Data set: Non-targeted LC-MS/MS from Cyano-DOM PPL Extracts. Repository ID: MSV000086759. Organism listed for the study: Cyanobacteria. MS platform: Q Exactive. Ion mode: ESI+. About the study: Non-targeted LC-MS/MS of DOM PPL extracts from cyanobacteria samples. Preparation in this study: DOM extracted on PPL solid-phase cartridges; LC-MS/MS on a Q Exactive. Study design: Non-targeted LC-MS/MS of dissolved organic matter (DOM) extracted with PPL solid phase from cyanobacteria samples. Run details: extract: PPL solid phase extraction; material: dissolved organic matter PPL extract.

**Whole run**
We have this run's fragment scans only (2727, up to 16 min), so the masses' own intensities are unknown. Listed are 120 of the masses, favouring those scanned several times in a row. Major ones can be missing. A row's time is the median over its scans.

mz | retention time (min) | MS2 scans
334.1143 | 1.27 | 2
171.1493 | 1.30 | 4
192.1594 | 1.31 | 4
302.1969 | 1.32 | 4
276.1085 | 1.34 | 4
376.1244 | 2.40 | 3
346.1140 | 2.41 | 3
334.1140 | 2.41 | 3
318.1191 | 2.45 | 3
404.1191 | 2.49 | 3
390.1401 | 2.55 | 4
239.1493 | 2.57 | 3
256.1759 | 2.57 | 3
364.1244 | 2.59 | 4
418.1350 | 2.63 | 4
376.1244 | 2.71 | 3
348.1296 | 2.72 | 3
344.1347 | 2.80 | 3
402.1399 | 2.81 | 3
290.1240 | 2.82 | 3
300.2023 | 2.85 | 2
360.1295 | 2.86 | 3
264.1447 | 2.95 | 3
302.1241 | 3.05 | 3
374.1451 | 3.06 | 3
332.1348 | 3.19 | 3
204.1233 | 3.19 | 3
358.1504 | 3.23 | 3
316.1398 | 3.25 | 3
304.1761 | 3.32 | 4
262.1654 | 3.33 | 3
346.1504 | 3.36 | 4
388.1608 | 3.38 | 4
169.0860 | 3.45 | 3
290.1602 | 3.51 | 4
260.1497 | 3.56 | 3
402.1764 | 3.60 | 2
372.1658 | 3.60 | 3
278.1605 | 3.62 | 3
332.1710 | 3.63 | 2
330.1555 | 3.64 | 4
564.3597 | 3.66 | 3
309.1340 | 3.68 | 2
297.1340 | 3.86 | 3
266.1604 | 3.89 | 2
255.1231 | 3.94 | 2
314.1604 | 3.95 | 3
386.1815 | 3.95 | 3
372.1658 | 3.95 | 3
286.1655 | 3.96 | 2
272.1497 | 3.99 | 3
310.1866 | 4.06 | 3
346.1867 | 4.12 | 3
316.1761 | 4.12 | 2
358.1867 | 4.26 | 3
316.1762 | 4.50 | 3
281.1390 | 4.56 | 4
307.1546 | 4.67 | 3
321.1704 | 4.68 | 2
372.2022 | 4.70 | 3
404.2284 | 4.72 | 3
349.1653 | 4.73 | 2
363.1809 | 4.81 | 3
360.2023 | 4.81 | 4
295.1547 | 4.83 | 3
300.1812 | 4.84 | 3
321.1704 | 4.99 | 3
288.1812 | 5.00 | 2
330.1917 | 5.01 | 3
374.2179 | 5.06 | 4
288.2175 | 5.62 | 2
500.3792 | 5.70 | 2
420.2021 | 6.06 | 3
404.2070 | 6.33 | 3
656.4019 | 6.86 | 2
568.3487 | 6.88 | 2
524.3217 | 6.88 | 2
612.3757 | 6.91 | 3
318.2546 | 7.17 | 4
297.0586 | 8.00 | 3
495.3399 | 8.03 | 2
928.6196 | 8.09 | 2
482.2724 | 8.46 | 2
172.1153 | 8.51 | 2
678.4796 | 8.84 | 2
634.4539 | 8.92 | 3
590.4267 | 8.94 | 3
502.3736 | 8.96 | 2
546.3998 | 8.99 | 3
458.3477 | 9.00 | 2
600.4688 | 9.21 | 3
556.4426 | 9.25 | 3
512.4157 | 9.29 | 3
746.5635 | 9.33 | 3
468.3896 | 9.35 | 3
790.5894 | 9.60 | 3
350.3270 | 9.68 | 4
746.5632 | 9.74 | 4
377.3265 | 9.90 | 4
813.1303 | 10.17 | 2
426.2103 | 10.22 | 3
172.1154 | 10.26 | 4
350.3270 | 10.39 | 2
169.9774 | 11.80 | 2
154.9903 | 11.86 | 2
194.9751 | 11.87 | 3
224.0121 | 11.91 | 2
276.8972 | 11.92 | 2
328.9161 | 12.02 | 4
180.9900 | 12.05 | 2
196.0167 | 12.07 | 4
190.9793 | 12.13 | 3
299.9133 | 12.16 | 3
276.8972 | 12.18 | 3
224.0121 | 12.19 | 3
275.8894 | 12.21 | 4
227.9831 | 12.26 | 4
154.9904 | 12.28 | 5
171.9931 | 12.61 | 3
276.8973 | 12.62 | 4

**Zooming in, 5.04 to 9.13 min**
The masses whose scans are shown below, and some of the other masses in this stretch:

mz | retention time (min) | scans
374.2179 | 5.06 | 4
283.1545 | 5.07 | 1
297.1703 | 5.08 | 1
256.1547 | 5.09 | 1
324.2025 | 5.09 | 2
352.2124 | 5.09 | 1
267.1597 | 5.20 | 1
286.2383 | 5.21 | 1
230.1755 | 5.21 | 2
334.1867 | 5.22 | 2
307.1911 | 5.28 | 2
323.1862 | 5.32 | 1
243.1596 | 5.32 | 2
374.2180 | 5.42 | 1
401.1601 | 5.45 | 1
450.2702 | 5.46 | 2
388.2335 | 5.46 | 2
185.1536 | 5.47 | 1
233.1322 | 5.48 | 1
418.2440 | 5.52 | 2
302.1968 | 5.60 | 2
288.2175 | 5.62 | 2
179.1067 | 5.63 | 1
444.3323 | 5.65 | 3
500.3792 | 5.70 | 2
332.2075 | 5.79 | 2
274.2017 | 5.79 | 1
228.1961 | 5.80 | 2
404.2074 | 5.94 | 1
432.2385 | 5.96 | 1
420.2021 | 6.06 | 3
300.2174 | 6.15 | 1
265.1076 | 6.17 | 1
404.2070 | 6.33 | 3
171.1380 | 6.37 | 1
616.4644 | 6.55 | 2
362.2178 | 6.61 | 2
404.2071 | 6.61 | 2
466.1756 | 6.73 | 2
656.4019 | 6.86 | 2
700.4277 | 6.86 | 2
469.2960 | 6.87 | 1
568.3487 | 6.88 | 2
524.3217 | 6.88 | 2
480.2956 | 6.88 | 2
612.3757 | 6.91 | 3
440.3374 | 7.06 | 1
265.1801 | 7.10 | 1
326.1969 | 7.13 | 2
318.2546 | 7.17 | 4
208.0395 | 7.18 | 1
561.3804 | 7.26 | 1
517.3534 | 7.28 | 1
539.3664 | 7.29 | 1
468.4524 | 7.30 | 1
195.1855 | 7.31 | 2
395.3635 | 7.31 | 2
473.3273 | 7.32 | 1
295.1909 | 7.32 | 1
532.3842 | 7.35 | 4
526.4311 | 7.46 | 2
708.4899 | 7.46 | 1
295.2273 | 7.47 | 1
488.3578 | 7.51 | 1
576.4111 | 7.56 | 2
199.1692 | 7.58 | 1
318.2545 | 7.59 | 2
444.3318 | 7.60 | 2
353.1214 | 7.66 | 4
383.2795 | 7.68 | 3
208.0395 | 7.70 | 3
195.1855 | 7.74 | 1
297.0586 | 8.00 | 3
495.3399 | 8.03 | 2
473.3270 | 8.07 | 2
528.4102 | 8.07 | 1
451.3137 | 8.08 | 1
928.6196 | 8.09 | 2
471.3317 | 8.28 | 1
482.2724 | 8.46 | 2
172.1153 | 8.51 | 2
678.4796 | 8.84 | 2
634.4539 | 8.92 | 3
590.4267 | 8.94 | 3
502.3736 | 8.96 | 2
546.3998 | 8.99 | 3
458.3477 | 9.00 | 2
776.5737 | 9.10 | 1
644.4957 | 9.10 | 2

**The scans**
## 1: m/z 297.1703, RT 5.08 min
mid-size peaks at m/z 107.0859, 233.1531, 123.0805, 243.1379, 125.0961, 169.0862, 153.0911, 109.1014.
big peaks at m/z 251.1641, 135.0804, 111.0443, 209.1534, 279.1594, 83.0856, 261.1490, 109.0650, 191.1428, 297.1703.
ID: The ion is C16H25O5+.
Fragment ions:
83.0856 C6H11+
107.0859 C8H11+
109.0650 C7H9O+
109.1014 C8H13+
111.0443 C6H7O2+
123.0805 C8H11O+
125.0961 C8H13O+
135.0804 C9H11O+
153.0911 C9H13O2+
169.0862 C9H13O3+
191.1428 C13H19O+
209.1534 C13H21O2+
233.1531 C15H21O2+
243.1379 C16H19O2+
251.1641 C15H23O3+
261.1490 C16H21O3+
279.1594 C16H23O4+
297.1703 precursor

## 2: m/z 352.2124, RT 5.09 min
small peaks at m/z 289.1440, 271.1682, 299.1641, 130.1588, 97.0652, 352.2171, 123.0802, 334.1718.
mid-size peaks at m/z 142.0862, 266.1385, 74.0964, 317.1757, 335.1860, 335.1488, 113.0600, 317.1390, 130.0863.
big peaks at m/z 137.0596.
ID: The ion is C19H30NO5+.
Fragment ions:
74.0964 C4H12N+
97.0652 C6H9O+
113.0600 C6H9O2+
130.0863 C6H12NO2+
130.1588 C8H20N+
137.0596 C8H9O2+
142.0862 C7H12NO2+
266.1385 C14H20NO4+
271.1682 C18H23O2+
289.1440 C17H21O4+
299.1641 C19H23O3+
317.1757 C19H25O4+
335.1860 C19H27O5+

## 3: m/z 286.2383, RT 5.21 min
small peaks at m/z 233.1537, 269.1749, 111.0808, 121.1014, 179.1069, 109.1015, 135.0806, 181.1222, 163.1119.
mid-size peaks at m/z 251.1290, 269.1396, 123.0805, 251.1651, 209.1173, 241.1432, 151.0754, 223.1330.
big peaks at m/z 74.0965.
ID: The ion is C16H32NO3+.
Fragment ions:
74.0965 C4H12N+
111.0808 C7H11O+
121.1014 C9H13+
123.0805 C8H11O+
151.0754 C9H11O2+

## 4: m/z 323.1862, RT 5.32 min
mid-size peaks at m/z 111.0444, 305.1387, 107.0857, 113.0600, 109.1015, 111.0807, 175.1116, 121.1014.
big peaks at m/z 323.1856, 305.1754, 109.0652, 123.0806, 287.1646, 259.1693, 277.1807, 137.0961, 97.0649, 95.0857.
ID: The ion is C18H27O5+.
Fragment ions:
95.0857 C7H11+
97.0649 C6H9O+
107.0857 C8H11+
109.0652 C7H9O+
109.1015 C8H13+
111.0444 C6H7O2+
111.0807 C7H11O+
113.0600 C6H9O2+
121.1014 C9H13+
123.0806 C8H11O+
137.0961 C9H13O+
175.1116 C12H15O+
259.1693 C17H23O2+
277.1807 C17H25O3+
287.1646 C18H23O3+
305.1754 C18H25O4+
323.1856 precursor

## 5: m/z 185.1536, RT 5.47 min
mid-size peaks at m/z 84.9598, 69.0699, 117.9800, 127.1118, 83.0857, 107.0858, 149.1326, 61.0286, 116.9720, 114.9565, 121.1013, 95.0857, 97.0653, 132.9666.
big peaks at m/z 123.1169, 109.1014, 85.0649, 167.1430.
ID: Likely formula C11H20O2 ([M+H]+, ion C11H21O2+).
Fragment ions:
61.0286 C2H5O2+
69.0699 C5H9+
83.0857 C6H11+
85.0649 C5H9O+
95.0857 C7H11+
97.0653 C6H9O+
107.0858 C8H11+
109.1014 C8H13+
121.1013 C9H13+
123.1169 C9H15+
127.1118 C8H15O+
149.1326 C11H17+
167.1430 C11H19O+
Chance of each structure for C11H20O2 [M+H]+:
undecane-2,9-dione, CCC(=O)CCCCCCC(C)=O (0.10)
CCC(=O)C1(C)CC(O)CC1(C)C (0.04)
other (0.86)

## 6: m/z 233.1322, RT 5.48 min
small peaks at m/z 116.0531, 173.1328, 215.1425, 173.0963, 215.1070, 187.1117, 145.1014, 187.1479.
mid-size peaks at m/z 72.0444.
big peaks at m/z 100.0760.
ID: Low-mass fragments fit 72.0444 C3H6NO+. Tentative formulas, best first: C10H21N2O2S+ 0.41.

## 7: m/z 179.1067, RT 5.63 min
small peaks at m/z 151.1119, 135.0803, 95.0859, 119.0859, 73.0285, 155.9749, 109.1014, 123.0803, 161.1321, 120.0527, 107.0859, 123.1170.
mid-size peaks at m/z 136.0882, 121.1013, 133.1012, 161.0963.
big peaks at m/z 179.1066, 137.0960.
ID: Likely formula C11H14O2 ([M+H]+, ion C11H15O2+). Class: Organooxygen compounds.
Fragment ions:
73.0285 C3H5O2+
95.0859 C7H11+
109.1014 C8H13+
119.0859 C9H11+
121.1013 C9H13+
133.1012 C10H13+
135.0803 C9H11O+
137.0960 C9H13O+
151.1119 C10H15O+
161.0963 C11H13O+
179.1066 precursor
Chance of each structure for C11H14O2 [M+H]+:
3-acetyl-2,4,4-trimethylcyclohexa-2,5-dien-1-one, CC(=O)C1=C(C)C(=O)C=CC1(C)C (0.16)
2,6-dimethyl-6-(2-oxopropyl)cyclohexa-2,4-dien-1-one, CC(=O)CC1(C)C=CC=C(C)C1=O (0.10)
5-acetyl-4,6,6-trimethylcyclohexa-2,4-dien-1-one, CC(=O)C1=C(C)C=CC(=O)C1(C)C (0.07)
other (0.67)

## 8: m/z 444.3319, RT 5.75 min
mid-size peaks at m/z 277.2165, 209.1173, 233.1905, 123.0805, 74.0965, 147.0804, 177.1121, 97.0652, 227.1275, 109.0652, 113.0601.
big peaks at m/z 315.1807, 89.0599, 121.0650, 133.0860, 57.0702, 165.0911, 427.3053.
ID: [M+NH4]+ of C24H42O6, probably CC(C)(C)CC(C)(C)c1ccc(OCCOCCOCCOCCOCCO)cc1. Class: Benzene and substituted derivatives.
Fragment ions:
57.0702 C4H9+ (piece *C(C)(C)C)
97.0652 C6H9O+
109.0652 C7H9O+
113.0601 C6H9O2+
121.0650 C8H9O+
123.0805 C8H11O+
147.0804 C10H11O+
165.0911 C10H13O2+
209.1173 C12H17O3+
227.1275 C12H19O4+
233.1905 C16H25O+ (piece *CCOc1ccc(C(C)(C)CC(C)(C)C)cc1)
315.1807 C16H27O6+ (piece *c1ccc(OCCOCCOCCOCCOCCO)cc1)
427.3053 C24H43O6+
Chance of each structure for C24H42O6 [M+NH4]+:
CC(C)(C)CC(C)(C)c1ccc(OCCOCCOCCOCCOCCO)cc1 (0.76)
other (0.24)

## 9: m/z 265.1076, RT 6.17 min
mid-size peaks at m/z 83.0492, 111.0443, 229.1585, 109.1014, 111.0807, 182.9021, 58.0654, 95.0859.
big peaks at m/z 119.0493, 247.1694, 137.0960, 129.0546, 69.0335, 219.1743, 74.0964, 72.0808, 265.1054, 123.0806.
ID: Ion formula probably C14H17O5+.
Fragment ions:
69.0335 C4H5O+
83.0492 C5H7O+
95.0859 C7H11+
109.1014 C8H13+
111.0443 C6H7O2+
111.0807 C7H11O+
119.0493 C8H7O+
123.0806 C8H11O+
129.0546 C6H9O3+
137.0960 C9H13O+
265.1054 precursor
Chance of each structure for C14H16O5 [M+H]+:
Cc1ccc(C(=O)OC2COC3C(O)COC23)cc1 (0.15)
COc1ccc(C2OCC3OC=CC(O)C3O2)cc1 (0.06)
[(3S)-3-formyloxyoxolan-2-yl]methyl 4-methylbenzoate, Cc1ccc(C(=O)OCC2OCCC2OC=O)cc1 (0.04)
other (0.75)

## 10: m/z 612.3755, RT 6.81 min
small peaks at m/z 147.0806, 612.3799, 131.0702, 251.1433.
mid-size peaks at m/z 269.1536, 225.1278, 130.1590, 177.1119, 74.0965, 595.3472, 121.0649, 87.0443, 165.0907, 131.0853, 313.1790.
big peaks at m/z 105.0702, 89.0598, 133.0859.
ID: Likely formula C32H50O10 ([M+NH4]+, ion C32H54NO10+).
Fragment ions:
87.0443 C4H7O2+
89.0598 C4H9O2+
105.0702 C8H9+
121.0649 C8H9O+
131.0702 C6H11O3+
131.0853 C10H11+
133.0859 C6H13O3+
147.0806 C10H11O+
165.0907 C10H13O2+
177.1119 C8H17O4+
225.1278 C16H17O+
269.1536 C18H21O2+
313.1790 C20H25O3+
595.3472 C32H51O10+
612.3799 precursor
Chance of each structure for C32H50O10 [M+NH4]+:
CC(c1ccccc1)c1ccc(OCCOCCOCCOCCOCCOCCOCCOCCOCCO)cc1 (in silico) (0.09)
OCCOCCOCCOCCOCCOCCOCCOCCOCCOc1ccccc1CCc1ccccc1 (in silico) (0.03)
other (0.88)

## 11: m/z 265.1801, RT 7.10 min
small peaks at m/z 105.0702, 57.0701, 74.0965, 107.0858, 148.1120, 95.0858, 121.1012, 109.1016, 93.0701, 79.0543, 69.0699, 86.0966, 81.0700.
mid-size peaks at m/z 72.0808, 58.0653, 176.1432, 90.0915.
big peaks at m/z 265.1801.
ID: Ion formula probably C16H25O3+. The call may need more than this one scan.

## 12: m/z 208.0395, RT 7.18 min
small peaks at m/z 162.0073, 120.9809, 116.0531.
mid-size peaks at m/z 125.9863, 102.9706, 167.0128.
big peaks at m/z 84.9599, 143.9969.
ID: Likely calcium adduct ion: CaC7H10N3O2+.

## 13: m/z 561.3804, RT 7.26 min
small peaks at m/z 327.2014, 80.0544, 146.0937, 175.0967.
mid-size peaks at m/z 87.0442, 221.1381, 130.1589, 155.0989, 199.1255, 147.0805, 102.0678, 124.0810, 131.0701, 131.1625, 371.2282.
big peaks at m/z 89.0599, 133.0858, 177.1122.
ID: Low-mass fragments fit 130.1589 C8H20N+, 89.0599 C4H9O2+, 87.0442 C4H7O2+. Possible markers: 89.0599 (polyethylene glycol unit).

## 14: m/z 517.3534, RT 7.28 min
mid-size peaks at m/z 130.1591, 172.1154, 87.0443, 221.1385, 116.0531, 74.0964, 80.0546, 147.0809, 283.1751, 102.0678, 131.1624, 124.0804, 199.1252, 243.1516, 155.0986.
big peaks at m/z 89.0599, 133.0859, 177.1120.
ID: Likely formula C31H48O6 ([M+H]+, ion C31H49O6+). A better scan would help confirm this.
Fragment ions:
87.0443 C4H7O2+
147.0809 C10H11O+

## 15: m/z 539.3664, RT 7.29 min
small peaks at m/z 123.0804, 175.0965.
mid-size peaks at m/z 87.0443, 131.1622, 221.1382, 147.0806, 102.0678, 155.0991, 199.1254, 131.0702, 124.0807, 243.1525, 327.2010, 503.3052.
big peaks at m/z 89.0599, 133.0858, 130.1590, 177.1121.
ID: Low-mass fragments fit 130.1590 C8H20N+, 89.0599 C4H9O2+, 87.0443 C4H7O2+. Possible markers: 89.0599 (polyethylene glycol unit).

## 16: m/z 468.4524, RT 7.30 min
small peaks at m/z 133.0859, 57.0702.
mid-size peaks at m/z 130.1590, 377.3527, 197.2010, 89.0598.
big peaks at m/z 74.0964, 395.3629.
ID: Low-mass fragments fit 130.1590 C8H20N+, 89.0598 C4H9O2+, 74.0964 C4H12N+. Tentative formulas, best first: C28H58N3O2+ 0.48.

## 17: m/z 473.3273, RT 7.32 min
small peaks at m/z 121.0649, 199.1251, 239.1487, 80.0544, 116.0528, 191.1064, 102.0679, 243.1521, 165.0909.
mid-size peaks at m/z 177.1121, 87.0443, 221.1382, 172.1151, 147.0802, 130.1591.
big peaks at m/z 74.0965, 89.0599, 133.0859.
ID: Likely formula C29H44O5 ([M+H]+, ion C29H45O5+).
Fragment ions:
87.0443 C4H7O2+
121.0649 C8H9O+
147.0802 C10H11O+

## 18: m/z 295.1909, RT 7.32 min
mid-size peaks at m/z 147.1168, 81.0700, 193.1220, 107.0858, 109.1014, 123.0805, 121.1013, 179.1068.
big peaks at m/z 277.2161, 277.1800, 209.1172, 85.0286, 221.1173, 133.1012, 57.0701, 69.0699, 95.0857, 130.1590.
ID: Likely formula C17H26O4 ([M+H]+, ion C17H27O4+).
Fragment ions:
57.0701 C4H9+
69.0699 C5H9+
81.0700 C6H9+
85.0286 C4H5O2+
95.0857 C7H11+
107.0858 C8H11+
109.1014 C8H13+
121.1013 C9H13+
123.0805 C8H11O+
133.1012 C10H13+
147.1168 C11H15+
179.1068 C11H15O2+
193.1220 C12H17O2+
209.1172 C12H17O3+
221.1173 C13H17O3+
277.1800 C17H25O3+

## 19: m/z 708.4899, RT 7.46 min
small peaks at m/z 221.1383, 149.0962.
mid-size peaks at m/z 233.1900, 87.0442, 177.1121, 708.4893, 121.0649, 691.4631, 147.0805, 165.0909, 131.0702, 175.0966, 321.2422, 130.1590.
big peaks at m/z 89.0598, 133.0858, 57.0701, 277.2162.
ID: [M+NH4]+ of C36H66O12; best candidate, uncertain: Octoxynol-11, CC(C)(C)CC(C)(C)c1ccc(OCCOCCOCCOCCOCCOCCOCCOCCOCCOCCOCCO)cc1. Class: Benzene and substituted derivatives.
Fragment ions:
57.0701 C4H9+
87.0442 C4H7O2+
89.0598 C4H9O2+
121.0649 C8H9O+
131.0702 C6H11O3+
133.0858 C6H13O3+
147.0805 C10H11O+
149.0962 C10H13O+
165.0909 C10H13O2+
175.0966 C8H15O4+
177.1121 C8H17O4+
221.1383 C10H21O5+
233.1900 C16H25O+
277.2162 C18H29O2+
321.2422 C20H33O3+
691.4631 C36H67O12+
708.4893 precursor
Chance of each structure for C36H66O12 [M+NH4]+:
Octoxynol-11, CC(C)(C)CC(C)(C)c1ccc(OCCOCCOCCOCCOCCOCCOCCOCCOCCOCCOCCO)cc1 (0.65)
CCCCCCCCc1ccc(OCCOCCOCCOCCOCCOCCOCCOCCOCCOCCOCCO)cc1 (0.03)
other (0.32)

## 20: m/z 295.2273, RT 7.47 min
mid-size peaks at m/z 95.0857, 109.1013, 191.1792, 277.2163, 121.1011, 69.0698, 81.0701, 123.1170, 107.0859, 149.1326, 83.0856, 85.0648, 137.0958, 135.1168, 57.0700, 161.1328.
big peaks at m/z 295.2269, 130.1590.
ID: The ion is C18H31O3+.
Fragment ions:
57.0700 C4H9+
69.0698 C5H9+
81.0701 C6H9+
83.0856 C6H11+
85.0648 C5H9O+
95.0857 C7H11+
107.0859 C8H11+
109.1013 C8H13+
121.1011 C9H13+
123.1170 C9H15+
135.1168 C10H15+
137.0958 C9H13O+
149.1326 C11H17+
161.1328 C12H17+
191.1792 C14H23+
277.2163 C18H29O2+
295.2269 precursor

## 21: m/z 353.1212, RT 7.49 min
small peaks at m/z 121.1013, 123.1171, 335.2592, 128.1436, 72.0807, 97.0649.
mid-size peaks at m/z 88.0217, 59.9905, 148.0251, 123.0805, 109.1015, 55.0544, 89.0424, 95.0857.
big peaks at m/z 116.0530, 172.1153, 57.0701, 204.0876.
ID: Low-mass fragments fit 109.1015 C8H13+, 95.0857 C7H11+, 57.0701 C4H9+, 55.0544 C4H7+. Tentative formulas, best first: C13H25N2O5S2+ 0.09.

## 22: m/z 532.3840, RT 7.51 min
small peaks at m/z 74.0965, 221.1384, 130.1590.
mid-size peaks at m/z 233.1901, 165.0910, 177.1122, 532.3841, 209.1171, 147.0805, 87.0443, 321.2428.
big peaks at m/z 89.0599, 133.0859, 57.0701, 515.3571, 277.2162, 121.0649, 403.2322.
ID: [M+NH4]+ of C28H50O8; best candidate, uncertain: CC(C)(C)CC(C)(C)c1ccc(OCCOCCOCCOCCOCCOCCOCCO)cc1.
Fragment ions:
57.0701 C4H9+
87.0443 C4H7O2+
121.0649 C8H9O+
147.0805 C10H11O+
165.0910 C10H13O2+
209.1171 C12H17O3+
233.1901 C16H25O+
277.2162 C18H29O2+
403.2322 C20H35O8+
515.3571 C28H51O8+
532.3841 precursor
Chance of each structure for C28H50O8 [M+NH4]+:
CC(C)(C)CC(C)(C)c1ccc(OCCOCCOCCOCCOCCOCCOCCO)cc1 (0.66)
other (0.34)

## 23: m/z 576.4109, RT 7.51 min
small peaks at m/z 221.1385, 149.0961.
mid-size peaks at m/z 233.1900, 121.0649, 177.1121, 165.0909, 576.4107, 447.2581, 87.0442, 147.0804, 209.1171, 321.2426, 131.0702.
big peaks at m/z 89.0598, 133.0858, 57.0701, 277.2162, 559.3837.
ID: [M+NH4]+ of C30H54O9; best candidate, uncertain: Anapoe-X-114, CC(C)(C)CC(C)(C)c1ccc(OCCOCCOCCOCCOCCOCCOCCOCCO)cc1.
Fragment ions:
57.0701 C4H9+
87.0442 C4H7O2+
89.0598 C4H9O2+
121.0649 C8H9O+
131.0702 C6H11O3+
133.0858 C6H13O3+
147.0804 C10H11O+
165.0909 C10H13O2+
177.1121 C8H17O4+
209.1171 C12H17O3+
221.1385 C10H21O5+
233.1900 C16H25O+
277.2162 C18H29O2+
447.2581 C22H39O9+
559.3837 C30H55O9+
576.4107 precursor
Chance of each structure for C30H54O9 [M+NH4]+:
Anapoe-X-114, CC(C)(C)CC(C)(C)c1ccc(OCCOCCOCCOCCOCCOCCOCCOCCO)cc1 (0.54)
CCCCCCCCc1ccc(OCCOCCOCCOCCOCCOCCOCCOCCO)cc1 (0.11)
other (0.35)

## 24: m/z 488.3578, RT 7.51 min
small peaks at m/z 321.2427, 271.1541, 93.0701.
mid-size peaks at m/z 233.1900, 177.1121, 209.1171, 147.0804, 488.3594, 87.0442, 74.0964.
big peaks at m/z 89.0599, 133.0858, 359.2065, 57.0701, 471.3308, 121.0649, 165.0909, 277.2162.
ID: [M+NH4]+ of C26H46O7, probably CC(C)(C)CC(C)(C)c1ccc(OCCOCCOCCOCCOCCOCCO)cc1. Class: Benzene and substituted derivatives.
Fragment ions:
57.0701 C4H9+ (piece *C(C)(C)C)
87.0442 C4H7O2+
121.0649 C8H9O+
147.0804 C10H11O+
165.0909 C10H13O2+
209.1171 C12H17O3+
233.1900 C16H25O+ (piece *CCOc1ccc(C(C)(C)CC(C)(C)C)cc1)
271.1541 C14H23O5+
359.2065 C18H31O7+ (piece *c1ccc(OCCOCCOCCOCCOCCOCCO)cc1)
471.3308 C26H47O7+
488.3594 precursor
Chance of each structure for C26H46O7 [M+NH4]+:
CC(C)(C)CC(C)(C)c1ccc(OCCOCCOCCOCCOCCOCCO)cc1 (0.78)
other (0.22)

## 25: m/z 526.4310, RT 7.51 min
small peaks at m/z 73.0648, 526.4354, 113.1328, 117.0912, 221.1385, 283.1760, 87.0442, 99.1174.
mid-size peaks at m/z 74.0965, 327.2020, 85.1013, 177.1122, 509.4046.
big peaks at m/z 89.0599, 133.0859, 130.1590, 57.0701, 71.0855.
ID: Ion formula probably C27H60NO8+.
Fragment ions:
57.0701 C4H9+
71.0855 C5H11+
73.0648 C4H9O+
85.1013 C6H13+
113.1328 C8H17+
327.2020 C14H31O8+
509.4046 C27H57O8+
526.4354 precursor

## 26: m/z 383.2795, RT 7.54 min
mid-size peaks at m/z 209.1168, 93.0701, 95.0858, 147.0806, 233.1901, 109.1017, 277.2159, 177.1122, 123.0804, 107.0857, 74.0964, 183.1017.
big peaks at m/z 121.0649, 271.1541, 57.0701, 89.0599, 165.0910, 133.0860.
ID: [M+H]+ of C22H38O5, probably Triton X-45(n=4), CC(C)(C)CC(C)(C)c1ccc(OCCOCCOCCOCCO)cc1. Class: Benzene and substituted derivatives.
Fragment ions:
57.0701 C4H9+ (piece *C(C)(C)C)
93.0701 C7H9+
95.0858 C7H11+
107.0857 C8H11+
109.1017 C8H13+
121.0649 C8H9O+
123.0804 C8H11O+
147.0806 C10H11O+
165.0910 C10H13O2+
183.1017 C10H15O3+
209.1168 C12H17O3+
233.1901 C16H25O+ (piece *CCOc1ccc(C(C)(C)CC(C)(C)C)cc1)
271.1541 C14H23O5+ (piece *c1ccc(OCCOCCOCCOCCO)cc1)
277.2159 C18H29O2+ (piece *CCOCCOc1ccc(C(C)(C)CC(C)(C)C)cc1)
Chance of each structure for C22H38O5 [M+H]+:
Triton X-45(n=4), CC(C)(C)CC(C)(C)c1ccc(OCCOCCOCCOCCO)cc1 (0.76)
other (0.24)

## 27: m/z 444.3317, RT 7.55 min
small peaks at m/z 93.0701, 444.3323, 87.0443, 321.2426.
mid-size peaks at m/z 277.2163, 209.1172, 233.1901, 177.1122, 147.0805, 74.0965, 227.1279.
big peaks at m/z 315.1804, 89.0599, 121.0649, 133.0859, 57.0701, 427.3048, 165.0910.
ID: [M+NH4]+ of C24H42O6, probably CC(C)(C)CC(C)(C)c1ccc(OCCOCCOCCOCCOCCO)cc1.
Fragment ions:
57.0701 C4H9+ (piece *C(C)(C)C)
93.0701 C7H9+
121.0649 C8H9O+
147.0805 C10H11O+
165.0910 C10H13O2+
209.1172 C12H17O3+
227.1279 C12H19O4+
233.1901 C16H25O+ (piece *CCOc1ccc(C(C)(C)CC(C)(C)C)cc1)
315.1804 C16H27O6+ (piece *c1ccc(OCCOCCOCCOCCOCCO)cc1)
427.3048 C24H43O6+
444.3323 precursor
Chance of each structure for C24H42O6 [M+NH4]+:
CC(C)(C)CC(C)(C)c1ccc(OCCOCCOCCOCCOCCO)cc1 (0.77)
other (0.23)

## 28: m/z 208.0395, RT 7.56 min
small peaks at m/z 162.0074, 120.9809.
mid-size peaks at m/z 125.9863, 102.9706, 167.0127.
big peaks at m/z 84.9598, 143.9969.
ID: Likely calcium adduct ion: CaC7H10N3O2+.

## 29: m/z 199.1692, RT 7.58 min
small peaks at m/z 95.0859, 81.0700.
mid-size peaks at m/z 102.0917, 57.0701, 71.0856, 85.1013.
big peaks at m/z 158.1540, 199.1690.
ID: Likely formula C12H22O2 ([M+H]+, ion C12H23O2+). Much of the strong signal is not assigned to this ion.

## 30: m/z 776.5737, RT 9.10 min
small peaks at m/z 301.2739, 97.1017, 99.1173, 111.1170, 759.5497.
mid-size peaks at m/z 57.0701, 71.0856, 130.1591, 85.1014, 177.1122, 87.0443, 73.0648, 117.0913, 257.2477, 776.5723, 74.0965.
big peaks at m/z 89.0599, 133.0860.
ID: Ion formula probably C38H82NO14+. Class: Organooxygen compounds.
Fragment ions:
57.0701 C4H9+
71.0856 C5H11+
73.0648 C4H9O+
85.1014 C6H13+
87.0443 C4H7O2+
89.0599 C4H9O2+
117.0913 C6H13O2+
133.0860 C6H13O3+
177.1122 C8H17O4+
257.2477 C16H33O2+
301.2739 C18H37O3+
776.5723 precursor

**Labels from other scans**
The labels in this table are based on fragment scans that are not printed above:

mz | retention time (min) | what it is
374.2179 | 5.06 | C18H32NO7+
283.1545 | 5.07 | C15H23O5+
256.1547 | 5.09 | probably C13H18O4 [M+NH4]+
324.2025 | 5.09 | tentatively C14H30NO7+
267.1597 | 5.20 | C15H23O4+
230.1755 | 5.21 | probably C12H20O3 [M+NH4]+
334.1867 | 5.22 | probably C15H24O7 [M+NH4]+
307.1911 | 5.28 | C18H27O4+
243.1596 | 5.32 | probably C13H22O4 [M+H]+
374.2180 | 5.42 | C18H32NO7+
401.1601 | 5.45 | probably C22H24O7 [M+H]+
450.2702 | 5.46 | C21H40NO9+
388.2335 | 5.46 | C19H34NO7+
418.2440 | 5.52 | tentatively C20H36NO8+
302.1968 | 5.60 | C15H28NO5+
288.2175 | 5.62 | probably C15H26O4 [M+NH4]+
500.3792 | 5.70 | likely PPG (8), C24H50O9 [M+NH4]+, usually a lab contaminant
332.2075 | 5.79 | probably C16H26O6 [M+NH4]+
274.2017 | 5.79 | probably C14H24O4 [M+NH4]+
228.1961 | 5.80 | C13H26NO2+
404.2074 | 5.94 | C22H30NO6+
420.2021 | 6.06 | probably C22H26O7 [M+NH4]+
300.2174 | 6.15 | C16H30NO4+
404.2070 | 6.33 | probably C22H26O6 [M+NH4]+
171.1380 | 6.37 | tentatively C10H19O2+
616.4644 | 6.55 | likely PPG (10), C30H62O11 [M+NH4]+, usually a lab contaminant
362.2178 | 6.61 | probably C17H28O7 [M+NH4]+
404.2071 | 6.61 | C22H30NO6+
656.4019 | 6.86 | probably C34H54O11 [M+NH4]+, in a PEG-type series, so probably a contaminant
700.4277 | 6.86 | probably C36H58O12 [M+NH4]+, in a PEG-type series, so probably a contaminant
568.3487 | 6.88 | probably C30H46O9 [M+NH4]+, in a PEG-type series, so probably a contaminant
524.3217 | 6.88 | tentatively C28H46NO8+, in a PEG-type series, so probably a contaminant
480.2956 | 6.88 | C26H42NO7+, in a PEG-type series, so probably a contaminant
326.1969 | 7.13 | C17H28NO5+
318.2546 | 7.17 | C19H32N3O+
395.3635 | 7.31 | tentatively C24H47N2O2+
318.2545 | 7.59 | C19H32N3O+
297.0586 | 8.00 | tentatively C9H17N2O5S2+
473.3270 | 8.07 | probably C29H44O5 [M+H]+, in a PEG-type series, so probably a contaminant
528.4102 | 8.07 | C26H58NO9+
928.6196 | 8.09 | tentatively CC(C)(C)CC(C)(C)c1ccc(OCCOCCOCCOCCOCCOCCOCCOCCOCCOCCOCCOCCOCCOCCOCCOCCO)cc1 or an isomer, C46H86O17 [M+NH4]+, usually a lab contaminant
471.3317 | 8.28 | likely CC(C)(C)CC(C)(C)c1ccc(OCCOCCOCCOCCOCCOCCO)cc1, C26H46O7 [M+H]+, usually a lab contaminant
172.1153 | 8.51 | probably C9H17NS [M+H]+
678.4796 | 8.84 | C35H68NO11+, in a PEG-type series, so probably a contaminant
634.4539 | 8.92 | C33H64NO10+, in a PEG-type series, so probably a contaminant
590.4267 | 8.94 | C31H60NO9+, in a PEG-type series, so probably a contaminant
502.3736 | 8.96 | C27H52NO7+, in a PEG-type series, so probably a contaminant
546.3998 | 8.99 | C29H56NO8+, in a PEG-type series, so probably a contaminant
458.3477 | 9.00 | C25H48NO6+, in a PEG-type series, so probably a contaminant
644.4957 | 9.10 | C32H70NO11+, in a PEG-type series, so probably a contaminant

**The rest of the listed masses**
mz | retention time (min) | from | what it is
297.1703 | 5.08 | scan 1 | C16H25O5+
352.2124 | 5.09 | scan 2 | C19H30NO5+
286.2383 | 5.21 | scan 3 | C16H32NO3+
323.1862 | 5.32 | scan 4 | C18H27O5+
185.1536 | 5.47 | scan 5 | probably C11H20O2 [M+H]+
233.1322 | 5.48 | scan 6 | unknown
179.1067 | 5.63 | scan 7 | probably C11H14O2 [M+H]+
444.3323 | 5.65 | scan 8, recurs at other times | likely CC(C)(C)CC(C)(C)c1ccc(OCCOCCOCCOCCOCCO)cc1, C24H42O6 [M+NH4]+, usually a lab contaminant (perhaps background, or a peak's tail)
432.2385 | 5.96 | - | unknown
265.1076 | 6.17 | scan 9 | tentatively C14H17O5+
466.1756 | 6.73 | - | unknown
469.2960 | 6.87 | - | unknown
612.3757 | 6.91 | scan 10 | probably C32H50O10 [M+NH4]+, in a PEG-type series, so probably a contaminant
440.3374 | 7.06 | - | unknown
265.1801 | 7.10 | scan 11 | tentatively C16H25O3+
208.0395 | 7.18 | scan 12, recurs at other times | probably a calcium adduct ion (perhaps background, or a peak's tail)
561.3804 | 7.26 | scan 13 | unknown
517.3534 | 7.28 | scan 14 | probably C31H48O6 [M+H]+
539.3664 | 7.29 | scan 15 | unknown
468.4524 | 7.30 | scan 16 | unknown
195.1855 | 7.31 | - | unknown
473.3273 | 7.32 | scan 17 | probably C29H44O5 [M+H]+
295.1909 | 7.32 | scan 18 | probably C17H26O4 [M+H]+
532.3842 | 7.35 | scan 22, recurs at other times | tentatively CC(C)(C)CC(C)(C)c1ccc(OCCOCCOCCOCCOCCOCCOCCO)cc1, C28H50O8 [M+NH4]+, usually a lab contaminant (perhaps background, or a peak's tail)
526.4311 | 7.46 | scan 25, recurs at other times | tentatively C27H60NO8+ (perhaps background, or a peak's tail)
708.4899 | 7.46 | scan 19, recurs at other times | tentatively Octoxynol-11, C36H66O12 [M+NH4]+, usually a lab contaminant (perhaps background, or a peak's tail)
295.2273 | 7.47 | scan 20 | C18H31O3+
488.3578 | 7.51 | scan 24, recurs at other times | likely CC(C)(C)CC(C)(C)c1ccc(OCCOCCOCCOCCOCCOCCO)cc1, C26H46O7 [M+NH4]+, usually a lab contaminant (perhaps background, or a peak's tail)
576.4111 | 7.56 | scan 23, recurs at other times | tentatively Anapoe-X-114, C30H54O9 [M+NH4]+, usually a lab contaminant (perhaps background, or a peak's tail)
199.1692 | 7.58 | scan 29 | probably C12H22O2 [M+H]+ (the spectrum may be mixed)
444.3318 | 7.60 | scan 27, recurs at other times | likely CC(C)(C)CC(C)(C)c1ccc(OCCOCCOCCOCCOCCO)cc1, C24H42O6 [M+NH4]+, usually a lab contaminant (perhaps background, or a peak's tail)
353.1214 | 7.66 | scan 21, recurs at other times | unknown (perhaps background, or a peak's tail)
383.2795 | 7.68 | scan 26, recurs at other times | likely Triton X-45(n=4), C22H38O5 [M+H]+, usually a lab contaminant (perhaps background, or a peak's tail)
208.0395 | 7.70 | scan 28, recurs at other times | probably a calcium adduct ion (perhaps background, or a peak's tail)
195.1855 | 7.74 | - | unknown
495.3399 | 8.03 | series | likely a PEG-type polymer or detergent, one of a series with steps of C2H4O
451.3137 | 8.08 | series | likely a PEG-type polymer or detergent, one of a series with steps of C2H4O
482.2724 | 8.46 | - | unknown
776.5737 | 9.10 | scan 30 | tentatively C38H82NO14+, in a PEG-type series, so probably a contaminant